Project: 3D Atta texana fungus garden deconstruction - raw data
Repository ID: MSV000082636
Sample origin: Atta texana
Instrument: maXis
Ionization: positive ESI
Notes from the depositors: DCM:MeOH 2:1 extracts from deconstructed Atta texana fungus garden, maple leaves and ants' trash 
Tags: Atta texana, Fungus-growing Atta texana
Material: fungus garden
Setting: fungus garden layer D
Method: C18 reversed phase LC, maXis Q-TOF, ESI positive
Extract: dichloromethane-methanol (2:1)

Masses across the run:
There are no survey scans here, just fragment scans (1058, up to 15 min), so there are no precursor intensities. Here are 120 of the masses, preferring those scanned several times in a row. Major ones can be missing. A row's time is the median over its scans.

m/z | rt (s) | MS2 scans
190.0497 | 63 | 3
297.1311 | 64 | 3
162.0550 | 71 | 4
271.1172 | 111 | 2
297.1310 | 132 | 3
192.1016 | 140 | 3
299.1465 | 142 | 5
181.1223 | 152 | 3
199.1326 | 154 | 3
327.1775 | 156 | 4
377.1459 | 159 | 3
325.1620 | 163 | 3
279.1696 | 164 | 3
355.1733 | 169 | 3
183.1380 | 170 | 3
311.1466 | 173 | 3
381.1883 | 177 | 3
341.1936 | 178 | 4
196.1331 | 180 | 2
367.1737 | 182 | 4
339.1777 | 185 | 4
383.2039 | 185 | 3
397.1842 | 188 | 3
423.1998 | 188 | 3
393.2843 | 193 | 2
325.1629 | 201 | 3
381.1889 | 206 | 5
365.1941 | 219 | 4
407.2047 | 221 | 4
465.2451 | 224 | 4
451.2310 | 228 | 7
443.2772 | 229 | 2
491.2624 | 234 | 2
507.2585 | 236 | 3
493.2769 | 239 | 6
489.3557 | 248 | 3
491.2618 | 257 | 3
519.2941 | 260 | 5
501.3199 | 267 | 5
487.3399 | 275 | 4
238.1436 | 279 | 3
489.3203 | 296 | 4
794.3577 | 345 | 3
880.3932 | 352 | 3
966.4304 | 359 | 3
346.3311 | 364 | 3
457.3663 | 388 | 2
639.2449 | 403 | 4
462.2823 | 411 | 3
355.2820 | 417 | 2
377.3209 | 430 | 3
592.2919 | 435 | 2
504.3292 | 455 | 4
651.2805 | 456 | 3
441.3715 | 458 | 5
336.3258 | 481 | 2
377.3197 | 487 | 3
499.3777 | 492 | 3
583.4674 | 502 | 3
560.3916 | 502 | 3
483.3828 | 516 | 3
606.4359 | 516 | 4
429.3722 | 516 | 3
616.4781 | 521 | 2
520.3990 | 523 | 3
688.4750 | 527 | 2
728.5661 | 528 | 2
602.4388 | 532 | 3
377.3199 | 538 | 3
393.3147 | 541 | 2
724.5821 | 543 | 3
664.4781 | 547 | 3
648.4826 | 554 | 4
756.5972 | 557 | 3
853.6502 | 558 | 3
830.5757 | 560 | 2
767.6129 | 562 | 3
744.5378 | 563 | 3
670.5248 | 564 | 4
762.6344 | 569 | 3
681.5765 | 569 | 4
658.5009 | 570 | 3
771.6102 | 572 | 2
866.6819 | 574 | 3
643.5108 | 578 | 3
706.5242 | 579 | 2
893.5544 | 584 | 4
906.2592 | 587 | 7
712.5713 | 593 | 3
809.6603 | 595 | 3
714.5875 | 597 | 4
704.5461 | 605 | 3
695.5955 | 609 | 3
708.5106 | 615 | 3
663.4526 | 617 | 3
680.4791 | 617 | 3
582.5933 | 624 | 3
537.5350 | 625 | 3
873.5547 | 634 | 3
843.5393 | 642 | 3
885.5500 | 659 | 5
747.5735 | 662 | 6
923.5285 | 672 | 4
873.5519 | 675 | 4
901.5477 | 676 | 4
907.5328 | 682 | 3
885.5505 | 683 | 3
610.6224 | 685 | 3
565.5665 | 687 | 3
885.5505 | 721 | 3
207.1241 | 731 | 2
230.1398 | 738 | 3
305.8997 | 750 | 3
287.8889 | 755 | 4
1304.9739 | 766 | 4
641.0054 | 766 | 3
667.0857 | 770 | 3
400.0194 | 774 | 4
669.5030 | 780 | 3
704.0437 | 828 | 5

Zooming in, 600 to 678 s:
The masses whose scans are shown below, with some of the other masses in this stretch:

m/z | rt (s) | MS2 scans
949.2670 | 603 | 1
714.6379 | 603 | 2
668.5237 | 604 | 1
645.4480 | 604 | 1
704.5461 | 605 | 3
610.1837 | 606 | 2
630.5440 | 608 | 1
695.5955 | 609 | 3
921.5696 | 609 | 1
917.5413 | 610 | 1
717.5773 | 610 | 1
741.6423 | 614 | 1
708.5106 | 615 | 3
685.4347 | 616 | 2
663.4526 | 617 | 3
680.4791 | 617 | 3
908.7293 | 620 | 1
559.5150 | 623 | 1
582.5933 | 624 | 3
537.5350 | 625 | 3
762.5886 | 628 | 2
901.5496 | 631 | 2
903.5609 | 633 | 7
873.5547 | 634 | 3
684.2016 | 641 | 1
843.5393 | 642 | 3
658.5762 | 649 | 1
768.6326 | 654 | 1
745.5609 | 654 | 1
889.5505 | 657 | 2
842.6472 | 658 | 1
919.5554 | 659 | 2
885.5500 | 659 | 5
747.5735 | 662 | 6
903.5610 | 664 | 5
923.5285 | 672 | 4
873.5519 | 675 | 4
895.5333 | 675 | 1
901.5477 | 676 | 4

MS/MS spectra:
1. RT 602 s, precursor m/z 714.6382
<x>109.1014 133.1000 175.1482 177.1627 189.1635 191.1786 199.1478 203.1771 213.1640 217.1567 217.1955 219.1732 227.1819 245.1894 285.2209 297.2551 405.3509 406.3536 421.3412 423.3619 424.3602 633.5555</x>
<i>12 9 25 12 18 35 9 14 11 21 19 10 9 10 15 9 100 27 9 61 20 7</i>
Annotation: C46H84NO4+; most likely C46H80O4 as [M+NH4]+. No structure assigned. Some main peaks are unassigned, so the spectrum may be mixed.

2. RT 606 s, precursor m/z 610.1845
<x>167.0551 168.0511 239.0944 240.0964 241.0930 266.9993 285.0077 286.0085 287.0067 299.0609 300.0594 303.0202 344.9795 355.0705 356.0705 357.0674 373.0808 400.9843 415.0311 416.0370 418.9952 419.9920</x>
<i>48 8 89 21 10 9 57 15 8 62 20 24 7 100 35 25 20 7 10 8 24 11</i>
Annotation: Likely siloxane background ion. Confidence 0.95.

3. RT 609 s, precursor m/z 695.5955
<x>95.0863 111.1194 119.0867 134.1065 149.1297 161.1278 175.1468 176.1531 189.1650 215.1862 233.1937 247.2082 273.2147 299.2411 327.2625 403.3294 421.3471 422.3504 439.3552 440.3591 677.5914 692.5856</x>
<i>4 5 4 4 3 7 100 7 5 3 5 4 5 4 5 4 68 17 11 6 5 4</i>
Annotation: Composition C46H79O4+; not identified further. A better scan would help confirm this.

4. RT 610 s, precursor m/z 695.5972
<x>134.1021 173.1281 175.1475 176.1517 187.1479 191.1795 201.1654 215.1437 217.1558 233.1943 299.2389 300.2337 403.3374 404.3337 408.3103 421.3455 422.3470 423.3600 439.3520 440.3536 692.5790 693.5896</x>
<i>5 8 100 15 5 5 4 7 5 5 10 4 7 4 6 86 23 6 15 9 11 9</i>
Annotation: Composition C46H79O4+; not identified further. A better scan would help confirm this. Confidence 0.91.
Peaks:
  175.1475: C13H19+
  187.1479: C14H19+
  191.1795: C14H23+
  215.1437: C15H19O+
  421.3455: C30H45O+
  423.3600: C30H47O+

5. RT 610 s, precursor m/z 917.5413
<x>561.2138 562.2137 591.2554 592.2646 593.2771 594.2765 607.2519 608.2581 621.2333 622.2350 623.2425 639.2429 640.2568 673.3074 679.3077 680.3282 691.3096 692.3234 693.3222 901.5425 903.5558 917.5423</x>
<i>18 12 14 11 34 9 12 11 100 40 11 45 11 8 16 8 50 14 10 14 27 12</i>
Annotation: C55H73N4O8+; most likely C55H72N4O8 as [M+H]+. No structure assigned. A better scan would help confirm this. Confidence 0.73.
Peaks:
  561.2138: C33H29N4O5+
  591.2554: C32H37N3O8+•
  592.2646: C32H38N3O8+
  593.2771: C35H37N4O5+
  607.2519: C35H35N4O6+
  621.2333: C35H33N4O7+
  639.2429: C35H35N4O8+
  691.3096: C40H43N4O7+
  692.3234: C42H46NO8+
  917.5423: precursor

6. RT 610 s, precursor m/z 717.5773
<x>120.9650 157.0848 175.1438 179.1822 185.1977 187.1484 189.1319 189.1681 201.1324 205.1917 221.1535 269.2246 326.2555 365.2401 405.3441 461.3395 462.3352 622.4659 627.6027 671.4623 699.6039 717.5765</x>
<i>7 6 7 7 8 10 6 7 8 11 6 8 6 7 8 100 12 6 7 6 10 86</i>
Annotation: Composition C46H78NaO4+; not identified further. This ion alone may not settle the call. Confidence 0.91.
Peaks:
  157.0848: C8H13O3+
  187.1484: C14H19+
  221.1535: C14H21O2+
  461.3395: C30H46NaO2+
  717.5765: precursor

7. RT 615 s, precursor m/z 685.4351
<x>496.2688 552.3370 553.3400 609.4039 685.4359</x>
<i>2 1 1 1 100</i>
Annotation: [M+Na]+ of C42H63O4P, probably Tris(2,4-di-tert-butylphenyl)phosphate, CC(C)(C)c1ccc(OP(=O)(Oc2ccc(C(C)(C)C)cc2C(C)(C)C)Oc2ccc(C(C)(C)C)cc2C(C)(C)C)c(C(C)(C)C)c1. Confidence 0.75. Class: Organic phosphoric acids and derivatives. This ion alone may not settle the call.
Peaks:
  496.2688: C28H42NaO4P+•
  553.3400: C32H51NaO4P+
  685.4359: precursor

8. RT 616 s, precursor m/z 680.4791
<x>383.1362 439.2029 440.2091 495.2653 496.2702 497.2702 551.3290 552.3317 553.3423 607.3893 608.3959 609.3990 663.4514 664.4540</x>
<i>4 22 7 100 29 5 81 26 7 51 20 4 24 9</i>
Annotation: Elutes with scan 7, and together they fit one molecule, C42H63O4P, as [M+Na]+ there and [M+NH4]+ here. [M+NH4]+ of C42H63O4P, probably Tris(2,4-di-tert-butylphenyl)phosphate, CC(C)(C)c1ccc(OP(=O)(Oc2ccc(C(C)(C)C)cc2C(C)(C)C)Oc2ccc(C(C)(C)C)cc2C(C)(C)C)c(C(C)(C)C)c1. Confidence 0.80.
Ranked candidates for C42H63O4P [M+NH4]+:
  80% Tris(2,4-di-tert-butylphenyl)phosphate, CC(C)(C)c1ccc(OP(=O)(Oc2ccc(C(C)(C)C)cc2C(C)(C)C)Oc2ccc(C(C)(C)C)cc2C(C)(C)C)c(C(C)(C)C)c1
  20% none of these
Peaks:
  439.2029: C26H32O4P+
  495.2653: C30H40O4P+
  551.3290: C34H48O4P+
  553.3423: C34H50O4P+
  607.3893: C38H56O4P+
  608.3959: C38H57O4P+•
  663.4514: C42H64O4P+

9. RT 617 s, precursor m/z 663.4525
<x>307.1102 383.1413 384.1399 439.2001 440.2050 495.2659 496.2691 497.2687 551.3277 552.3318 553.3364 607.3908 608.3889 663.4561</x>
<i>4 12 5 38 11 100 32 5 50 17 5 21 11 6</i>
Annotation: Appears at about the same time as scan 7, and the two masses fit one molecule, C42H63O4P, as [M+Na]+ there and [M+H]+ here. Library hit: Tris(2,4-di-tert-butylphenyl)phosphate; C42H63O4P; [M+H]+; CC(C)(C)c1ccc(OP(=O)(Oc2ccc(C(C)(C)C)cc2C(C)(C)C)Oc2ccc(C(C)(C)C)cc2C(C)(C)C)c(C(C)(C)C)c1.
Peaks:
  383.1413: C22H24O4P+
  495.2659: C30H40O4P+
  551.3277: C34H48O4P+
  607.3908: C38H56O4P+
  663.4561: precursor

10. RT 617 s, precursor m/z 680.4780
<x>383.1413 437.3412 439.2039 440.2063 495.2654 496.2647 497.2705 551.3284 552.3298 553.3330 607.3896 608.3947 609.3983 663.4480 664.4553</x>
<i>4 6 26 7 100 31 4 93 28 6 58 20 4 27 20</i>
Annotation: Elutes with scan 7, and together they fit one molecule, C42H63O4P, as [M+Na]+ there and [M+NH4]+ here. [M+NH4]+ of C42H63O4P, probably Tris(2,4-di-tert-butylphenyl)phosphate, CC(C)(C)c1ccc(OP(=O)(Oc2ccc(C(C)(C)C)cc2C(C)(C)C)Oc2ccc(C(C)(C)C)cc2C(C)(C)C)c(C(C)(C)C)c1. Confidence 0.80.
Ranked candidates for C42H63O4P [M+NH4]+:
  80% Tris(2,4-di-tert-butylphenyl)phosphate, CC(C)(C)c1ccc(OP(=O)(Oc2ccc(C(C)(C)C)cc2C(C)(C)C)Oc2ccc(C(C)(C)C)cc2C(C)(C)C)c(C(C)(C)C)c1
  20% none of these
Peaks:
  383.1413: C22H24O4P+
  439.2039: C26H32O4P+
  495.2654: C30H40O4P+
  551.3284: C34H48O4P+
  607.3896: C38H56O4P+

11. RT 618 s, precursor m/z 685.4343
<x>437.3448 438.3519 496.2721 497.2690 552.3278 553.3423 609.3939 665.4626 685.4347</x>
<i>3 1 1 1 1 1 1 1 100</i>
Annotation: Best ion formula, uncertain: C42H63NaO4P+. This ion alone may not settle the call.

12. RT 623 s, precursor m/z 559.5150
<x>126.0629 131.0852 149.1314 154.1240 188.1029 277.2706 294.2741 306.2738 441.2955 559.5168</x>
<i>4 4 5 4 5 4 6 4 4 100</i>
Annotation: Composition C34H68N2NaO2+; not identified further. This ion alone may not settle the call.

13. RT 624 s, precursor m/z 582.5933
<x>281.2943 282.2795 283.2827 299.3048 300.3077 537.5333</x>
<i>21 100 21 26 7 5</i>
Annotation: C36H76N3O2+; most likely C36H72N2O2 as [M+NH4]+. No structure assigned. Confidence 0.70.
Ranked candidates for C36H72N2O2 [M+NH4]+:
  48% N-[2-(hexadecanoylamino)ethyl]octadecanamide, CCCCCCCCCCCCCCCCCC(=O)NCCNC(=O)CCCCCCCCCCCCCCC
  52% none of these
Peaks:
  281.2943: C18H37N2+
  282.2795: C18H36NO+
  299.3048: C18H39N2O+
  537.5333: C34H69N2O2+

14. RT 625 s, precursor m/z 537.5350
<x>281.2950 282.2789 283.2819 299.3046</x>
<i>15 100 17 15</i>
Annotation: [M+H]+ of C34H68N2O2; a weak lead is N-[2-(hexadecanoylamino)ethyl]hexadecanamide, CCCCCCCCCCCCCCCC(=O)NCCNC(=O)CCCCCCCCCCCCCCC or something close to it. Confidence 0.68.
Peaks:
  281.2950: C18H37N2+
  282.2789: C18H36NO+
  299.3046: C18H39N2O+

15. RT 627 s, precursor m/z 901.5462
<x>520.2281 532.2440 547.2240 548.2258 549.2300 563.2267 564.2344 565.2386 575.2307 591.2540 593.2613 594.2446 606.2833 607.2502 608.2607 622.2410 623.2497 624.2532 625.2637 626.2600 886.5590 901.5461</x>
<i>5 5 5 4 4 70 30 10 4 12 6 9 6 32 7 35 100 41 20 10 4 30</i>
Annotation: Best ion formula, uncertain: C55H73N4O7+. A better scan would help confirm this. Confidence 0.71.
Peaks:
  532.2440: C30H34N3O6+
  547.2240: C34H31N2O5+
  563.2267: C33H31N4O5+
  564.2344: C33H32N4O5+•
  593.2613: C36H37N2O6+
  606.2833: C38H40NO6+
  608.2607: C37H38NO7+
  622.2410: C35H34N4O7+•
  623.2497: C35H35N4O7+
  625.2637: C35H37N4O7+
  901.5461: precursor

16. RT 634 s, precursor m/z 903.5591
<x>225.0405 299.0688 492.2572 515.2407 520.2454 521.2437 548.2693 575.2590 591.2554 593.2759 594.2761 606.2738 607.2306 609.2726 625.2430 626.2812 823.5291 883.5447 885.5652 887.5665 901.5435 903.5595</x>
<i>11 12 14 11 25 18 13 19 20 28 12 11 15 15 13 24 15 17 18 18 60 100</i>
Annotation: C55H75N4O7+; most likely C55H74N4O7 as [M+H]+. No structure assigned. A better scan would help confirm this. Confidence 0.77.
Peaks:
  515.2407: C32H35O6+
  521.2437: C33H33N2O4+
  548.2693: C35H36N2O4+•
  593.2759: C35H37N4O5+
  606.2738: C37H38N2O6+•
  607.2306: C35H33N3O7+•
  609.2726: C35H37N4O6+
  903.5595: precursor

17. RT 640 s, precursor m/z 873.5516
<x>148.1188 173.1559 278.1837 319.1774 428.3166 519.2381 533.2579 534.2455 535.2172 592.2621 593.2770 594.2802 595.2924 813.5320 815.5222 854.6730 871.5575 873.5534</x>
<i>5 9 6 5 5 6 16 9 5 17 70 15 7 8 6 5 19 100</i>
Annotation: Likely siloxane background ion. A better scan would help confirm this. Confidence 0.93.

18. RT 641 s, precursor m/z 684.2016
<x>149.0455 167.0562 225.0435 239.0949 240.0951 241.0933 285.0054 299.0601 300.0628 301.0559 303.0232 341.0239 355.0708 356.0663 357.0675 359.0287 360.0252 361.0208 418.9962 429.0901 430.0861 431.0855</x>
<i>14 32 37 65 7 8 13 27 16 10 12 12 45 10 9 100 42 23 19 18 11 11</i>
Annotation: Likely siloxane background ion. Confidence 0.95.

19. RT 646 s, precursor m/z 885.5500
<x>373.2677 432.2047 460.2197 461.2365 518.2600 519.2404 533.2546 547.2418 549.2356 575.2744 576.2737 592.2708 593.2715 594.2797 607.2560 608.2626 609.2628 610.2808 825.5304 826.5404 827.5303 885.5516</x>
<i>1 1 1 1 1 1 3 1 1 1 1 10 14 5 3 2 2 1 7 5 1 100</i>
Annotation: Best ion formula, uncertain: C55H73N4O6+. A better scan would help confirm this.

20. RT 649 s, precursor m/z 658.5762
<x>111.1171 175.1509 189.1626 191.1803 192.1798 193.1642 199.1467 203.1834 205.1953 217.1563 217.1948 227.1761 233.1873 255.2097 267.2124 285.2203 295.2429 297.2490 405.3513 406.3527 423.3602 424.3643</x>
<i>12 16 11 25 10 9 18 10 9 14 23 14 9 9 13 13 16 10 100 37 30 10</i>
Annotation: Best ion formula, uncertain: C42H76NO4+. A better scan would help confirm this. Some main peaks are unassigned, so the spectrum may be mixed.

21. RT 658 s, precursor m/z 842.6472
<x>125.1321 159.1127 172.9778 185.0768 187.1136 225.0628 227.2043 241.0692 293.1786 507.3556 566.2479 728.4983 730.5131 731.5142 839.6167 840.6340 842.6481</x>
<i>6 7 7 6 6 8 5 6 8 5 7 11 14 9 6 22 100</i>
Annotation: By mass alone: 159.1127 C7H15N2O2+, 125.1321 C9H17+. No formula scored well. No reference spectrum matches.

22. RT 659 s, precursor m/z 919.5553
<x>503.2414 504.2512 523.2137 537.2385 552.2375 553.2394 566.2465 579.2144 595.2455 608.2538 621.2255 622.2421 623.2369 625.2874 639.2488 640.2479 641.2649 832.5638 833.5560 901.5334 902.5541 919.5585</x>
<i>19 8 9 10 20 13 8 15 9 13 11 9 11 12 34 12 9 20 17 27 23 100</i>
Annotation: C55H75N4O8+; most likely C55H74N4O8 as [M+H]+. No structure assigned. A better scan would help confirm this. Confidence 0.73.
Ranked candidates for C55H74N4O8 [M+H]+:
  22% C=CC1=C(C)C2=NC1=CC1=NC(=C(CC)C1=CO)C=C1N=C(C(C(=O)O)=C1C)C(C(O)(O)C(C)=O)=C1NC(=C2)C(C)C1CCC(=O)OCC=C(C)CCCC(C)CCCC(C)CCCC(C)C
  3% CCc1c(C=O)c2cc3[nH]c(cc4nc(c5c6nc(cc1[nH]2)C(C)=C6C(=O)C5C(=O)OC)C(CCC(=O)OCC=C(C)CCCC(C)CCCC(C)CCCC(C)C)C4C)c(C)c3C(O)CO (in silico)
  75% none of these
Peaks:
  523.2137: C33H31O6+
  537.2385: C33H33N2O5+
  552.2375: C34H34NO6+
  553.2394: C29H35N3O8+•
  566.2465: C30H36N3O8+
  579.2144: C34H31N2O7+
  595.2455: C35H35N2O7+
  608.2538: C36H36N2O7+•
  621.2255: C36H33N2O8+
  622.2421: C37H36NO8+
  623.2369: C36H35N2O8+
  625.2874: C37H41N2O7+
  832.5638: C53H74N3O5+
  833.5560: C52H73N4O5+
  902.5541: C55H74N4O7+•
  919.5585: precursor

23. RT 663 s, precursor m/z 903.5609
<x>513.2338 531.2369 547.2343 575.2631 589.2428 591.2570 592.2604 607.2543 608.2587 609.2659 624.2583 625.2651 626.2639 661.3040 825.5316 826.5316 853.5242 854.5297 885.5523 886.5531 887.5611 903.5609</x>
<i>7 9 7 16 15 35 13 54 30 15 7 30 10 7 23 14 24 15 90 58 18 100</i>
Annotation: C55H75N4O7+; most likely C55H74N4O7 as [M+H]+. No structure assigned. Confidence 0.83. Class: Tetrapyrroles and derivatives.
Ranked candidates for C55H74N4O7 [M+H]+:
  18% C=Cc1c(C)c2cc3nc(c4c5nc(cc6[nH]c(cc1[nH]2)c(C)c6CC)C(C)=C5C(=O)OC4(O)C(=O)OC)C(CCC(=O)OCC=C(C)CCCC(C)CCCC(C)CCCC(C)C)C3C
  3% C=Cc1c(C)c2cc3nc(c4c5[nH]c(cc6nc(cc1[nH]2)C(CO)=C6CC)c(C)c5C(=O)C4(O)C(=O)OC)C(CCC(=O)OCC=C(C)CCCC(C)CCCC(C)CCCC(C)C)C3C (in silico)
  79% none of these
Peaks:
  513.2338: C26H33N4O7+
  547.2343: C33H31N4O4+
  575.2631: C35H35N4O4+
  589.2428: C35H33N4O5+
  591.2570: C35H35N4O5+
  607.2543: C35H35N4O6+
  625.2651: C35H37N4O7+
  661.3040: C39H41N4O6+
  825.5316: C53H69N4O4+
  826.5316: C50H72N3O7+
  853.5242: C54H69N4O5+
  854.5297: C54H70N4O5+•
  885.5523: C55H73N4O6+
  903.5609: precursor

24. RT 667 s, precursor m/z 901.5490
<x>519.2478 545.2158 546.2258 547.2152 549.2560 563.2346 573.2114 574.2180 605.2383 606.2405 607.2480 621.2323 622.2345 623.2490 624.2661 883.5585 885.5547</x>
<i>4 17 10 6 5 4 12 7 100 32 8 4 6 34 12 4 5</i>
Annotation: C55H73N4O7+; most likely C55H72N4O7 as [M+H]+. No structure assigned. Confidence 0.78. Class: Tetrapyrroles and derivatives.
Ranked candidates for C55H72N4O7 [M+H]+:
  52% C=Cc1c(C)c2cc3nc(c4c5[nH]c(cc6nc(cc1[nH]2)C(C=O)=C6CC)c(C)c5C(=O)C4(O)C(=O)OC)C(CCC(=O)OCC=C(C)CCCC(C)CCCC(C)CCCC(C)C)C3C
  48% none of these
Peaks:
  573.2114: C34H29N4O5+
  605.2383: C35H33N4O6+
  623.2490: C35H35N4O7+

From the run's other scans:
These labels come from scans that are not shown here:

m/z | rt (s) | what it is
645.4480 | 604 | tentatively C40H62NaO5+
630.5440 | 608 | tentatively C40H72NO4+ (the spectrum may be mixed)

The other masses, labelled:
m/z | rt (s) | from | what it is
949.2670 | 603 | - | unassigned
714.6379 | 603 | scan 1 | probably C46H80O4 [M+NH4]+ (the spectrum may be mixed)
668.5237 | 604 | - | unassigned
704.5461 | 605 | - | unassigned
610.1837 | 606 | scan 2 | probably a siloxane background ion
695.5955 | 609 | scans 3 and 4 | probably C46H79O4+
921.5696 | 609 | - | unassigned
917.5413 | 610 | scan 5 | probably C55H72N4O8 [M+H]+
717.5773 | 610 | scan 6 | probably C46H78NaO4+
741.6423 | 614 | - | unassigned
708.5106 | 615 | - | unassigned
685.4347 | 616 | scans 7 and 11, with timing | probably [M+Na]+ of the molecule that gives 663.4526 (putatively Tris(2,4-di-tert-butylphenyl)phosphate), usually a lab contaminant
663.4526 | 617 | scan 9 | putatively Tris(2,4-di-tert-butylphenyl)phosphate, C42H63O4P [M+H]+, usually a lab contaminant
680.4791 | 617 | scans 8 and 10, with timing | probably [M+NH4]+ of the molecule that gives 663.4526 (putatively Tris(2,4-di-tert-butylphenyl)phosphate), usually a lab contaminant
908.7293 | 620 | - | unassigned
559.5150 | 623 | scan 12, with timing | probably [M+Na]+ of the molecule that gives 537.5350 (tentatively N-[2-(hexadecanoylamino)ethyl]hexadecanamide or an isomer), usually a lab contaminant
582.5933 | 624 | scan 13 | probably C36H72N2O2 [M+NH4]+
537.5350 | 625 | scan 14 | tentatively N-[2-(hexadecanoylamino)ethyl]hexadecanamide or an isomer, C34H68N2O2 [M+H]+, usually a lab contaminant
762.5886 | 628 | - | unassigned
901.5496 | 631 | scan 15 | tentatively C55H73N4O7+
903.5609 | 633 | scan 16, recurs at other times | probably C55H74N4O7 [M+H]+ (perhaps background, or a peak's tail)
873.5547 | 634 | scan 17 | probably a siloxane background ion
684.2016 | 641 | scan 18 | probably a siloxane background ion
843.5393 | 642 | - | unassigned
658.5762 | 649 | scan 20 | tentatively C42H76NO4+ (the spectrum may be mixed)
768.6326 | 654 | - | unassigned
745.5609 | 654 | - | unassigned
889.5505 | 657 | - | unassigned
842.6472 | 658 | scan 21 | unassigned
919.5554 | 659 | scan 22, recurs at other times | probably C55H74N4O8 [M+H]+ (perhaps background, or a peak's tail)
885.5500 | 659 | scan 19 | tentatively C55H73N4O6+
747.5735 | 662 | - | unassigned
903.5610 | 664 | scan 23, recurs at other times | probably C55H74N4O7 [M+H]+ (perhaps background, or a peak's tail)
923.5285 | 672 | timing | probably [M+Na]+ of the molecule that gives 901.5477 (C55H72N4O7)
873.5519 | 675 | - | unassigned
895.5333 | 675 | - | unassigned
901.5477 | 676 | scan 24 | probably C55H72N4O7 [M+H]+

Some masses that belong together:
- At 617 s, 3 masses probably come from one molecule, putatively Tris(2,4-di-tert-butylphenyl)phosphate (C42H63O4P), usually a lab contaminant: 663.4526 [M+H]+, 685.4347 [M+Na]+ and 680.4791 [M+NH4]+.
- At 625 s, 2 masses probably come from one molecule, tentatively N-[2-(hexadecanoylamino)ethyl]hexadecanamide or an isomer (C34H68N2O2), usually a lab contaminant: 537.5350 [M+H]+ and 559.5150 [M+Na]+.
- At 676 s, 2 masses probably come from one molecule, C55H72N4O7: 901.5477 [M+H]+ and 923.5285 [M+Na]+.